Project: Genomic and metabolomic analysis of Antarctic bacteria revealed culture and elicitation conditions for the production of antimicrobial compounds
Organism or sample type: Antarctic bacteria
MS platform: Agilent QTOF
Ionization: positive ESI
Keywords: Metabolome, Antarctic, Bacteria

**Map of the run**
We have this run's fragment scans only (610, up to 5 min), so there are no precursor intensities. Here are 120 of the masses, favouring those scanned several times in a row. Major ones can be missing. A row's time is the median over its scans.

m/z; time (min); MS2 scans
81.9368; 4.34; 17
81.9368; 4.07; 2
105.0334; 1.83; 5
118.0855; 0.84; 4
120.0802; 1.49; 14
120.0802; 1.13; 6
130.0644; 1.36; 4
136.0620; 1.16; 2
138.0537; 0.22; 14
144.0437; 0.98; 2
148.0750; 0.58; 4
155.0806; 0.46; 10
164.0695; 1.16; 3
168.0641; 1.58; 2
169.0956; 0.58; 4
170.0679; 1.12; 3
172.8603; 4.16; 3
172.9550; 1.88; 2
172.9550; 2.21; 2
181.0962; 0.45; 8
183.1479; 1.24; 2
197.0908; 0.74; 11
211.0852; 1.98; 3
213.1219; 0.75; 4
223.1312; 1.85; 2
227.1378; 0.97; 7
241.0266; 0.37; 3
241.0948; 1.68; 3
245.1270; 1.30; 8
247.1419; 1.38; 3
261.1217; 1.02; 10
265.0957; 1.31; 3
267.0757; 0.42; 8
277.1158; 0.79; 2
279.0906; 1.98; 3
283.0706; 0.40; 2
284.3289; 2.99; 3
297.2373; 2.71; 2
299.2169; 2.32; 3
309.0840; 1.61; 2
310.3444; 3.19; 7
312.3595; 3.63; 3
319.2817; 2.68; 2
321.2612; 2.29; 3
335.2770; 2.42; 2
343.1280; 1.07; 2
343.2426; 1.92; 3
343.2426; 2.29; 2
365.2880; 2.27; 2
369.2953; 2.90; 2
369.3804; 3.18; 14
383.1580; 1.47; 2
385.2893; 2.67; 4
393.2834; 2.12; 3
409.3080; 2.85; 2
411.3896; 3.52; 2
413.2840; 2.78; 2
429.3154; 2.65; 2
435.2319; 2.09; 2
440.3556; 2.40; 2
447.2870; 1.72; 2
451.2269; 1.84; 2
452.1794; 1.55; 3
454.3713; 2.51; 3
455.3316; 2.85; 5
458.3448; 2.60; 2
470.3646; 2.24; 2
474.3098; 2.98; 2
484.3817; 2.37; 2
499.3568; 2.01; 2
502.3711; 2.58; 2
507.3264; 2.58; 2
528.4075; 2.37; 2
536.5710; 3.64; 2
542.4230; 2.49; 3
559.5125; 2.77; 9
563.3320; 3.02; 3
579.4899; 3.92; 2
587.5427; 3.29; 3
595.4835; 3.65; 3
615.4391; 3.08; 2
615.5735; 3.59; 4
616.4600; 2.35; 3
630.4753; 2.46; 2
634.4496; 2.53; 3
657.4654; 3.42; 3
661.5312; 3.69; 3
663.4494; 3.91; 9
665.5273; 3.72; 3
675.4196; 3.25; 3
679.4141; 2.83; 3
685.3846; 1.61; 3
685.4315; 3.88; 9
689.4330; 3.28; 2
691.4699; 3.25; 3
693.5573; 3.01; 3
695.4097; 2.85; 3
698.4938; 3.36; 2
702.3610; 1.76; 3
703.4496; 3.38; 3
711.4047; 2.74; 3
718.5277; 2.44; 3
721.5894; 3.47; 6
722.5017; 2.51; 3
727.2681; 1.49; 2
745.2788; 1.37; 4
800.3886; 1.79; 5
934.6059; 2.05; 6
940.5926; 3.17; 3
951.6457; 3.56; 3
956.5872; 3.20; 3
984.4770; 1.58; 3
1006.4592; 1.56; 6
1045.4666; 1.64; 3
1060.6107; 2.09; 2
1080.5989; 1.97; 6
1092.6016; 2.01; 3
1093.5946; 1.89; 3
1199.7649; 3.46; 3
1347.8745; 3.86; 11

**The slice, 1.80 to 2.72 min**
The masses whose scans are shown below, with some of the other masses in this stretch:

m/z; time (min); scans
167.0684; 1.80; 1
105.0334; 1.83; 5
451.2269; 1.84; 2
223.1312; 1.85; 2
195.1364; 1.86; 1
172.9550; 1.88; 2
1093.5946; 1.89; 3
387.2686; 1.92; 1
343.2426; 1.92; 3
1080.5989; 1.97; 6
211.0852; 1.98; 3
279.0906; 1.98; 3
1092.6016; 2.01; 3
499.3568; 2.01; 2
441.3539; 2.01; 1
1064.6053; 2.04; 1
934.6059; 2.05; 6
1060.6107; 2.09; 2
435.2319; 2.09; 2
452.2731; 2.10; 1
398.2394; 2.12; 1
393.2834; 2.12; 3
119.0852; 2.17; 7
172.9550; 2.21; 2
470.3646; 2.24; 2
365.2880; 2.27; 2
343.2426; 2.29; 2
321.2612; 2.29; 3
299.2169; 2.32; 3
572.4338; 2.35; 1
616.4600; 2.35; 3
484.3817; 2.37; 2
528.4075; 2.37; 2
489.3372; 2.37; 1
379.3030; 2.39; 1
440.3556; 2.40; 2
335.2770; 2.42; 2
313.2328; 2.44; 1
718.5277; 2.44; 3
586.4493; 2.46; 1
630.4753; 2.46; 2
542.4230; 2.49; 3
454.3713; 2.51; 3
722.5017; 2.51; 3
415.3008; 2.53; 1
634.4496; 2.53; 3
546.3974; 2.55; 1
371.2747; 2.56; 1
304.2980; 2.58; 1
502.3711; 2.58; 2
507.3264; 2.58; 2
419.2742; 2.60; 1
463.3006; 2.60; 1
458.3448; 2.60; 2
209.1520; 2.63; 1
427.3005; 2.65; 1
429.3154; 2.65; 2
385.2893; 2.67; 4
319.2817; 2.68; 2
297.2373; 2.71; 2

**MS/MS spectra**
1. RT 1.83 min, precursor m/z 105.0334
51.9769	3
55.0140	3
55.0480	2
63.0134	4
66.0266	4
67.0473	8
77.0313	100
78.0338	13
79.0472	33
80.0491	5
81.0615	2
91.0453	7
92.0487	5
Ion formula probably C7H5O+. This scan alone may not settle the call. Some main peaks are unassigned, so the spectrum may be mixed.

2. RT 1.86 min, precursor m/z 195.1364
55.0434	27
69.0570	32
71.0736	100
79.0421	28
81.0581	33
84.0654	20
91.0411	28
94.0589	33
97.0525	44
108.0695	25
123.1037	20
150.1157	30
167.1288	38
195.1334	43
Precursor loses CH3NO to 150.1157.

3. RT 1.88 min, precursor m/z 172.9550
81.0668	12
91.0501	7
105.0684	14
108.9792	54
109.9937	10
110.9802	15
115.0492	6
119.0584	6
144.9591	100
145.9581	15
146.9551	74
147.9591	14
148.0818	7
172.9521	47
Likely inorganic or metal-containing ion.

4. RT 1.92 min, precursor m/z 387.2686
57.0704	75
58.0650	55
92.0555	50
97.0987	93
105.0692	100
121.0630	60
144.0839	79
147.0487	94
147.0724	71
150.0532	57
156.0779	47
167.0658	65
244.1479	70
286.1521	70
Ion formula probably C21H39O6+. This scan alone may not settle the call. Some main peaks are unassigned, so the spectrum may be mixed.

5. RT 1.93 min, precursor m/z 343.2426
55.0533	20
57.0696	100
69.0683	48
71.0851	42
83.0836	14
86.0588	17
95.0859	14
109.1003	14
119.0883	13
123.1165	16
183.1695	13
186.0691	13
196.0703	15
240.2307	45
Small ions: 123.1165 C9H15+, 95.0859 C7H11+, 86.0588 C4H8NO+, 83.0836 C6H11+, 71.0851 C5H11+, 69.0683 C5H9+, 57.0696 C4H9+, 55.0533 C4H7+.

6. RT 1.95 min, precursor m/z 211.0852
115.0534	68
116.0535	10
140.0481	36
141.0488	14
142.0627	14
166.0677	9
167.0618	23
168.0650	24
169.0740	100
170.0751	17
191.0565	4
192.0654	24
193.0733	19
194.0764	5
[M+H]+ of C13H10N2O; a weak lead is 1-acetyl beta carboline, CC(=O)c1nccc2c1[nH]c1ccccc12 or something close to it. This scan alone may not settle the call.
Possible structures for C13H10N2O [M+H]+ (probability): 1-acetyl beta carboline, CC(=O)c1nccc2c1[nH]c1ccccc12 43%; 1-(1H-perimidin-2-yl)ethanone, CC(=O)C1=Nc2cccc3cccc(c23)N1 5%; 1-(9H-pyrido[3,4-b]indol-4-yl)ethanone, CC(=O)c1cncc2[nH]c3ccccc3c12 3%; not listed 49%
Assigned peaks: 115.0534 C9H7+ (C4H4N2O lost); 140.0481 C10H6N+ (C3H5NO lost); 169.0740 C11H9N2+ (C2H2O lost)

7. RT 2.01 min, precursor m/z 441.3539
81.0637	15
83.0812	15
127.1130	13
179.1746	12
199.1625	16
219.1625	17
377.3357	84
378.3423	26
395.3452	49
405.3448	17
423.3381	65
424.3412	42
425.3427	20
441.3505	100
Precursor loses CH2O2 + H2O to 377.3357. Small ions: 127.1130 C8H15O+.

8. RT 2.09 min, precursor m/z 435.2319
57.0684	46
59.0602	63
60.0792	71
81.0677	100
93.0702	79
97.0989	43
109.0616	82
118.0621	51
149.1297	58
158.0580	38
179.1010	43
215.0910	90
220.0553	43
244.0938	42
Small ions: 93.0702 C7H9+, 60.0792 C3H10N+, 59.0602 C2H7N2+, 57.0684 C4H9+.

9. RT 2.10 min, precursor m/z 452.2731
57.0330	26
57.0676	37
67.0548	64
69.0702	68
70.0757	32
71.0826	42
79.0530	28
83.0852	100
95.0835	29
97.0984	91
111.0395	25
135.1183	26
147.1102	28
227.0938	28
Ion formula probably C21H43NO7P+. This scan alone may not settle the call.

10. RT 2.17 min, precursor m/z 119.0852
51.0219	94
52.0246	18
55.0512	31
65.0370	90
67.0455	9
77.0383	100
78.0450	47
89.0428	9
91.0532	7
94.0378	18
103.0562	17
Composition C9H11+; not identified further.
Assigned peaks: 51.0219 C4H3+ (C5H8 lost); 65.0370 C5H5+ (C4H6 lost); 77.0383 C6H5+ (C3H6 lost); 91.0532 C7H7+ (C2H4 lost)

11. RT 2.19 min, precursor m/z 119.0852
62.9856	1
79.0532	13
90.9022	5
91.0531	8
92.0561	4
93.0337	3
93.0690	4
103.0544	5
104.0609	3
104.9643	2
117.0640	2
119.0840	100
Composition C9H11+; not identified further.
Assigned peaks: 79.0532 C6H7+ (C3H4 lost); 91.0531 C7H7+ (C2H4 lost); 93.0690 C7H9+ (C2H2 lost); 103.0544 C8H7+ (CH4 lost); 119.0840 C9H11+ precursor

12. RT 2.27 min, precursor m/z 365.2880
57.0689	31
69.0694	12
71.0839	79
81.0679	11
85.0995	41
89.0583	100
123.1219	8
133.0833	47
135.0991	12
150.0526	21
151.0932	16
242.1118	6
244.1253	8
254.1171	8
Ion C19H41O6+, likely [M+H]+ of C19H40O6; structure open. Likely class: Organooxygen compounds. This scan alone may not settle the call.
Possible structures for C19H40O6 [M+H]+ (probability): 3,6,9,12,15-Pentaoxatetracosan-1-ol, CCCCCCCCCOCCOCCOCCOCCOCCO 35%; CCCCCC(C)CCOCCOCCOCCOCCOCCO 3%; not listed 62%
Assigned peaks: 57.0689 C4H9+; 69.0694 C5H9+; 71.0839 C5H11+; 85.0995 C6H13+; 89.0583 C4H9O2+

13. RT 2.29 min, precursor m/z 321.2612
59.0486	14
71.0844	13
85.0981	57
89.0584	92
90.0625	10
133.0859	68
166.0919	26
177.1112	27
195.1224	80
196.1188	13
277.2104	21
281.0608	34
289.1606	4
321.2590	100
Ion C17H37O5+, likely [M+H]+ of C17H36O5; structure open. Likely class: Organooxygen compounds.
Possible structures for C17H36O5 [M+H]+ (probability): 2-[2-[2-(2-nonoxyethoxy)ethoxy]ethoxy]ethanol, CCCCCCCCCOCCOCCOCCOCCO 49%; 2-[2-[2-[2-(7-methyloctoxy)ethoxy]ethoxy]ethoxy]ethanol, CC(C)CCCCCCOCCOCCOCCOCCO 4%; 2-[2-[2-[2-(2-methyloctoxy)ethoxy]ethoxy]ethoxy]ethanol, CCCCCCC(C)COCCOCCOCCOCCO 4%; 2-[2-[2-[2-(3-methyloctoxy)ethoxy]ethoxy]ethoxy]ethanol, CCCCCC(C)CCOCCOCCOCCOCCO 4%; 2-[2-[2-[2-(6-methyloctoxy)ethoxy]ethoxy]ethoxy]ethanol, CCC(C)CCCCCOCCOCCOCCOCCO 3%; not listed 36%
Assigned peaks: 59.0486 C3H7O+; 71.0844 C5H11+; 195.1224 C8H19O5+; 321.2590 C17H37O5+ precursor

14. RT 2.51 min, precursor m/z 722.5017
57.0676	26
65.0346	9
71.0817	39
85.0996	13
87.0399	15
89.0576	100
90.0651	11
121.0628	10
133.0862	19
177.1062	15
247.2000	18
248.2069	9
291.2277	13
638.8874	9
Ion formula probably C37H72NO12+. This scan alone may not settle the call. Some main peaks are unassigned, so the spectrum may be mixed.

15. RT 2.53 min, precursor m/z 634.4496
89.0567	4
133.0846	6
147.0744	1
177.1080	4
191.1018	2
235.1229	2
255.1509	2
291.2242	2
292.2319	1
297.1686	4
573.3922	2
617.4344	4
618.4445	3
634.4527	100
[M+NH4]+ of C33H60O10, probably Nonoxynol-9, CCCCCCCCCc1ccc(OCCOCCOCCOCCOCCOCCOCCOCCOCCO)cc1.

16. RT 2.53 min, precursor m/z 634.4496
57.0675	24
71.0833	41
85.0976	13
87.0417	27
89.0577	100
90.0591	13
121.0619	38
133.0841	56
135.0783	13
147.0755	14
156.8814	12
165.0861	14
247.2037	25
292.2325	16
[M+NH4]+ of C33H60O10; best candidate, uncertain: Nonoxynol-9, CCCCCCCCCc1ccc(OCCOCCOCCOCCOCCOCCOCCOCCOCCO)cc1. Some main peaks are unassigned, so the spectrum may be mixed.

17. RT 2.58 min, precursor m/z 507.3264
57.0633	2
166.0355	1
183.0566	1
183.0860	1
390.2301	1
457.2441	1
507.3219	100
Ion formula probably C27H48NaO7+. This ion alone may not settle the call.

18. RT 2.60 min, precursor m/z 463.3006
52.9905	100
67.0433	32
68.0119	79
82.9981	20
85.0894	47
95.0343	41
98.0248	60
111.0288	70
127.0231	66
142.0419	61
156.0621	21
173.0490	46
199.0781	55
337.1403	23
Ion formula probably C25H44NaO6+. This scan alone may not settle the call.

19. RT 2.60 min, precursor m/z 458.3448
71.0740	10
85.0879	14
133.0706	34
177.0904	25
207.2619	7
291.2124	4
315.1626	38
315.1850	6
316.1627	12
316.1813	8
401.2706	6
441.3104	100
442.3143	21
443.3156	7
Ion formula probably C25H48NO6+. This ion alone may not settle the call.

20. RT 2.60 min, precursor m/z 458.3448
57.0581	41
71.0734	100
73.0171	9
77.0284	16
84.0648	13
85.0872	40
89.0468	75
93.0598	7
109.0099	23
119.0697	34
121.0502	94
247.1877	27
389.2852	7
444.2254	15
Ion formula probably C25H48NO6+. This ion alone may not settle the call.
Assigned peaks: 119.0697 C5H11O3+; 121.0502 C4H9O4+; 247.1877 C13H27O4+; 389.2852 C21H41O6+ (C4H7N lost)

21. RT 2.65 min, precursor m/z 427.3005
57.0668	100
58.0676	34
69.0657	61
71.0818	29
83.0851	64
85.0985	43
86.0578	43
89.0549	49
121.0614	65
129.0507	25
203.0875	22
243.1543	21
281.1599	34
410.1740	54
Small ions: 83.0851 C6H11+.

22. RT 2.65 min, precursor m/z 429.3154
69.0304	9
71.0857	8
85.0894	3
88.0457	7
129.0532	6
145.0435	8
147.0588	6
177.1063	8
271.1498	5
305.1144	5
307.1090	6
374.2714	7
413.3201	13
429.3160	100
Ion formula probably C22H46NaO6+. This ion alone may not settle the call.

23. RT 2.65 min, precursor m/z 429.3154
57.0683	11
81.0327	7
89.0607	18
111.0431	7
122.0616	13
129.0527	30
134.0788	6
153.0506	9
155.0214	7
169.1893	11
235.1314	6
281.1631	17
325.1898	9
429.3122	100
Small ions: 89.0607 C4H9O2+, 57.0683 C4H9+. Often a marker: 89.0607 (polyethylene glycol unit); isomers are possible.

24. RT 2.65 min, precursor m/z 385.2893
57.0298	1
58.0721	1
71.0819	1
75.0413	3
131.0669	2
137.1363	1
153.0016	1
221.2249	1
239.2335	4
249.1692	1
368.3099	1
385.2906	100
Ion formula probably C20H42NaO5+. This ion alone may not settle the call.

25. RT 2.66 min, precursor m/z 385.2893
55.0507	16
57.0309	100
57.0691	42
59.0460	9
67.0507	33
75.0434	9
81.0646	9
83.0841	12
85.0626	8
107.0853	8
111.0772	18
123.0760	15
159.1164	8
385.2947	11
Ion formula probably C20H42NaO5+. Likely class: Organooxygen compounds. This ion alone may not settle the call.
Assigned peaks: 57.0691 C4H9+; 75.0434 C3H7O2+; 83.0841 C6H11+; 107.0853 C8H11+; 111.0772 C5H12NaO+; 123.0760 C6H12NaO+; 159.1164 C12H15+; 385.2947 C20H42NaO5+ precursor

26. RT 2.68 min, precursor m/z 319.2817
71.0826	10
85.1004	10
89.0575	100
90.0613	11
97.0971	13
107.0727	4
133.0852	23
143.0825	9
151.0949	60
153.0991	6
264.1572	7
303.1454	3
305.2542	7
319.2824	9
Composition C18H39O4+; not identified further. This scan alone may not settle the call. Some main peaks are unassigned, so the spectrum may be mixed.

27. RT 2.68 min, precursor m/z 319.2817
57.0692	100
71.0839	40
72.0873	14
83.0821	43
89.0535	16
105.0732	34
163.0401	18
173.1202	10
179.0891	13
Composition C18H39O4+; not identified further. This scan alone may not settle the call.

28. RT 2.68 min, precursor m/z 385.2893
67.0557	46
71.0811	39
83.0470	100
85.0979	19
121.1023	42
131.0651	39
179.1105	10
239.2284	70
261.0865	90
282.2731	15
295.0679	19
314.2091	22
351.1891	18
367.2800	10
Precursor loses H2O to 367.2800. Small ions: 121.1023 C9H13+.

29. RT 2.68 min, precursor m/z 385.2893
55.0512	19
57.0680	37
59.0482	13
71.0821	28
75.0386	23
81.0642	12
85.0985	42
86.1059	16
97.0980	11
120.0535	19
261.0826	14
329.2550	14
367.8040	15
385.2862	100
Small ions: 59.0482 C3H7O+.

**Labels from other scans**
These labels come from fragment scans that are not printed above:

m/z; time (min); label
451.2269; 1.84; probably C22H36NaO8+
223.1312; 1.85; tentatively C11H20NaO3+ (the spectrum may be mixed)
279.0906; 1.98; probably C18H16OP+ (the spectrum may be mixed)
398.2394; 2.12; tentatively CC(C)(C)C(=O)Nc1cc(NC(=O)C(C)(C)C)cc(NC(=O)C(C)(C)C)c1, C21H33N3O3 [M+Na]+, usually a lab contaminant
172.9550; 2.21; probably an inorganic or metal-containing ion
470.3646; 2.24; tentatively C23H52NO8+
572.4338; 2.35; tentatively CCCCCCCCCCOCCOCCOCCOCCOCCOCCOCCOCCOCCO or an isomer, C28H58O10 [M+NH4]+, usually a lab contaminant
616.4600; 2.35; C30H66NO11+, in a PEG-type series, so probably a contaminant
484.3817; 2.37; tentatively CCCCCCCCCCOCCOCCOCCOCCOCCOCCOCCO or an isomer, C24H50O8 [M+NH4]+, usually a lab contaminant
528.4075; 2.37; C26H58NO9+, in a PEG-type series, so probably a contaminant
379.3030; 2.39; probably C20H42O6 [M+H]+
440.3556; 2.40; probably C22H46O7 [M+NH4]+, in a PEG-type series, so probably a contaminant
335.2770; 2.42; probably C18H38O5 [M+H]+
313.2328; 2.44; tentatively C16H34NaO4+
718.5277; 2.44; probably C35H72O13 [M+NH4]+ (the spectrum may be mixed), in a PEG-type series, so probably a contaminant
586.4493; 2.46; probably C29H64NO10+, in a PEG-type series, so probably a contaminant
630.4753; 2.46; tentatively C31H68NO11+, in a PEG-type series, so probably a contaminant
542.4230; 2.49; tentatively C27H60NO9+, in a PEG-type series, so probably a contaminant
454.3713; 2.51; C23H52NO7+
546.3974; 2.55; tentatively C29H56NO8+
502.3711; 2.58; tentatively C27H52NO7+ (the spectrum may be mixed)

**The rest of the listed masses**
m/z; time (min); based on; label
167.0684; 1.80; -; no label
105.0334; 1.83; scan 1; tentatively C7H5O+ (the spectrum may be mixed)
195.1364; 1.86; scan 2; no label
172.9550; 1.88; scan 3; probably an inorganic or metal-containing ion
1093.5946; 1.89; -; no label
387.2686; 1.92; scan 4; tentatively C21H39O6+ (the spectrum may be mixed)
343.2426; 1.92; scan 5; no label
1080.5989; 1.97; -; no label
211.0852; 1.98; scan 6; tentatively 1-acetyl beta carboline or an isomer, C13H10N2O [M+H]+
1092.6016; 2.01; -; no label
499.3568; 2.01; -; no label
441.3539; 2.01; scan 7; no label
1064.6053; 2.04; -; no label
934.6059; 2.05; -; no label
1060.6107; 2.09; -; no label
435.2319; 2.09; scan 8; no label
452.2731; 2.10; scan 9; tentatively C21H43NO7P+
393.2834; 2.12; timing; probably [M+NH4]+ of the molecule that gives 398.2394 (C21H33N3O3), usually a lab contaminant
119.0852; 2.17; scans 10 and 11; C9H11+
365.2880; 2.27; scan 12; probably C19H40O6 [M+H]+
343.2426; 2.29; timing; probably [M+Na]+ of the molecule that gives 321.2612 (C17H36O5)
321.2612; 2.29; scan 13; probably C17H36O5 [M+H]+
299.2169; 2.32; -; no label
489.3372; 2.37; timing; probably [M+Na]+ of the molecule that gives 484.3817 (tentatively CCCCCCCCCCOCCOCCOCCOCCOCCOCCOCCO or an isomer), usually a lab contaminant
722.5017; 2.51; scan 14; tentatively C37H72NO12+ (the spectrum may be mixed)
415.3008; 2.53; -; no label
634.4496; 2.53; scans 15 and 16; likely Nonoxynol-9, C33H60O10 [M+NH4]+, usually a lab contaminant
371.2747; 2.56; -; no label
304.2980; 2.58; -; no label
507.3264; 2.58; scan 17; tentatively C27H48NaO7+
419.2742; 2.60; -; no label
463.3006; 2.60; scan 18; tentatively C25H44NaO6+
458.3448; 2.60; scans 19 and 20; tentatively C25H48NO6+
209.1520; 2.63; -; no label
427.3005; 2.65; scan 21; no label
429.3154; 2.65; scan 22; tentatively C22H46NaO6+
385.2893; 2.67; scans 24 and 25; tentatively C20H42NaO5+
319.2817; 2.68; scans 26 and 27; probably C18H39O4+ (the spectrum may be mixed)
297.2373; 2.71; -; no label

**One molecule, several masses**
- At 2.12 min, 2 masses probably come from one molecule, tentatively CC(C)(C)C(=O)Nc1cc(NC(=O)C(C)(C)C)cc(NC(=O)C(C)(C)C)c1 (C21H33N3O3), usually a lab contaminant: 398.2394 [M+Na]+ and 393.2834 [M+NH4]+.
- At 2.29 min, 2 masses probably come from one molecule, C17H36O5: 321.2612 [M+H]+ and 343.2426 [M+Na]+.
- At 2.37 min, 2 masses probably come from one molecule, tentatively CCCCCCCCCCOCCOCCOCCOCCOCCOCCOCCO or an isomer (C24H50O8), usually a lab contaminant: 484.3817 [M+NH4]+ and 489.3372 [M+Na]+.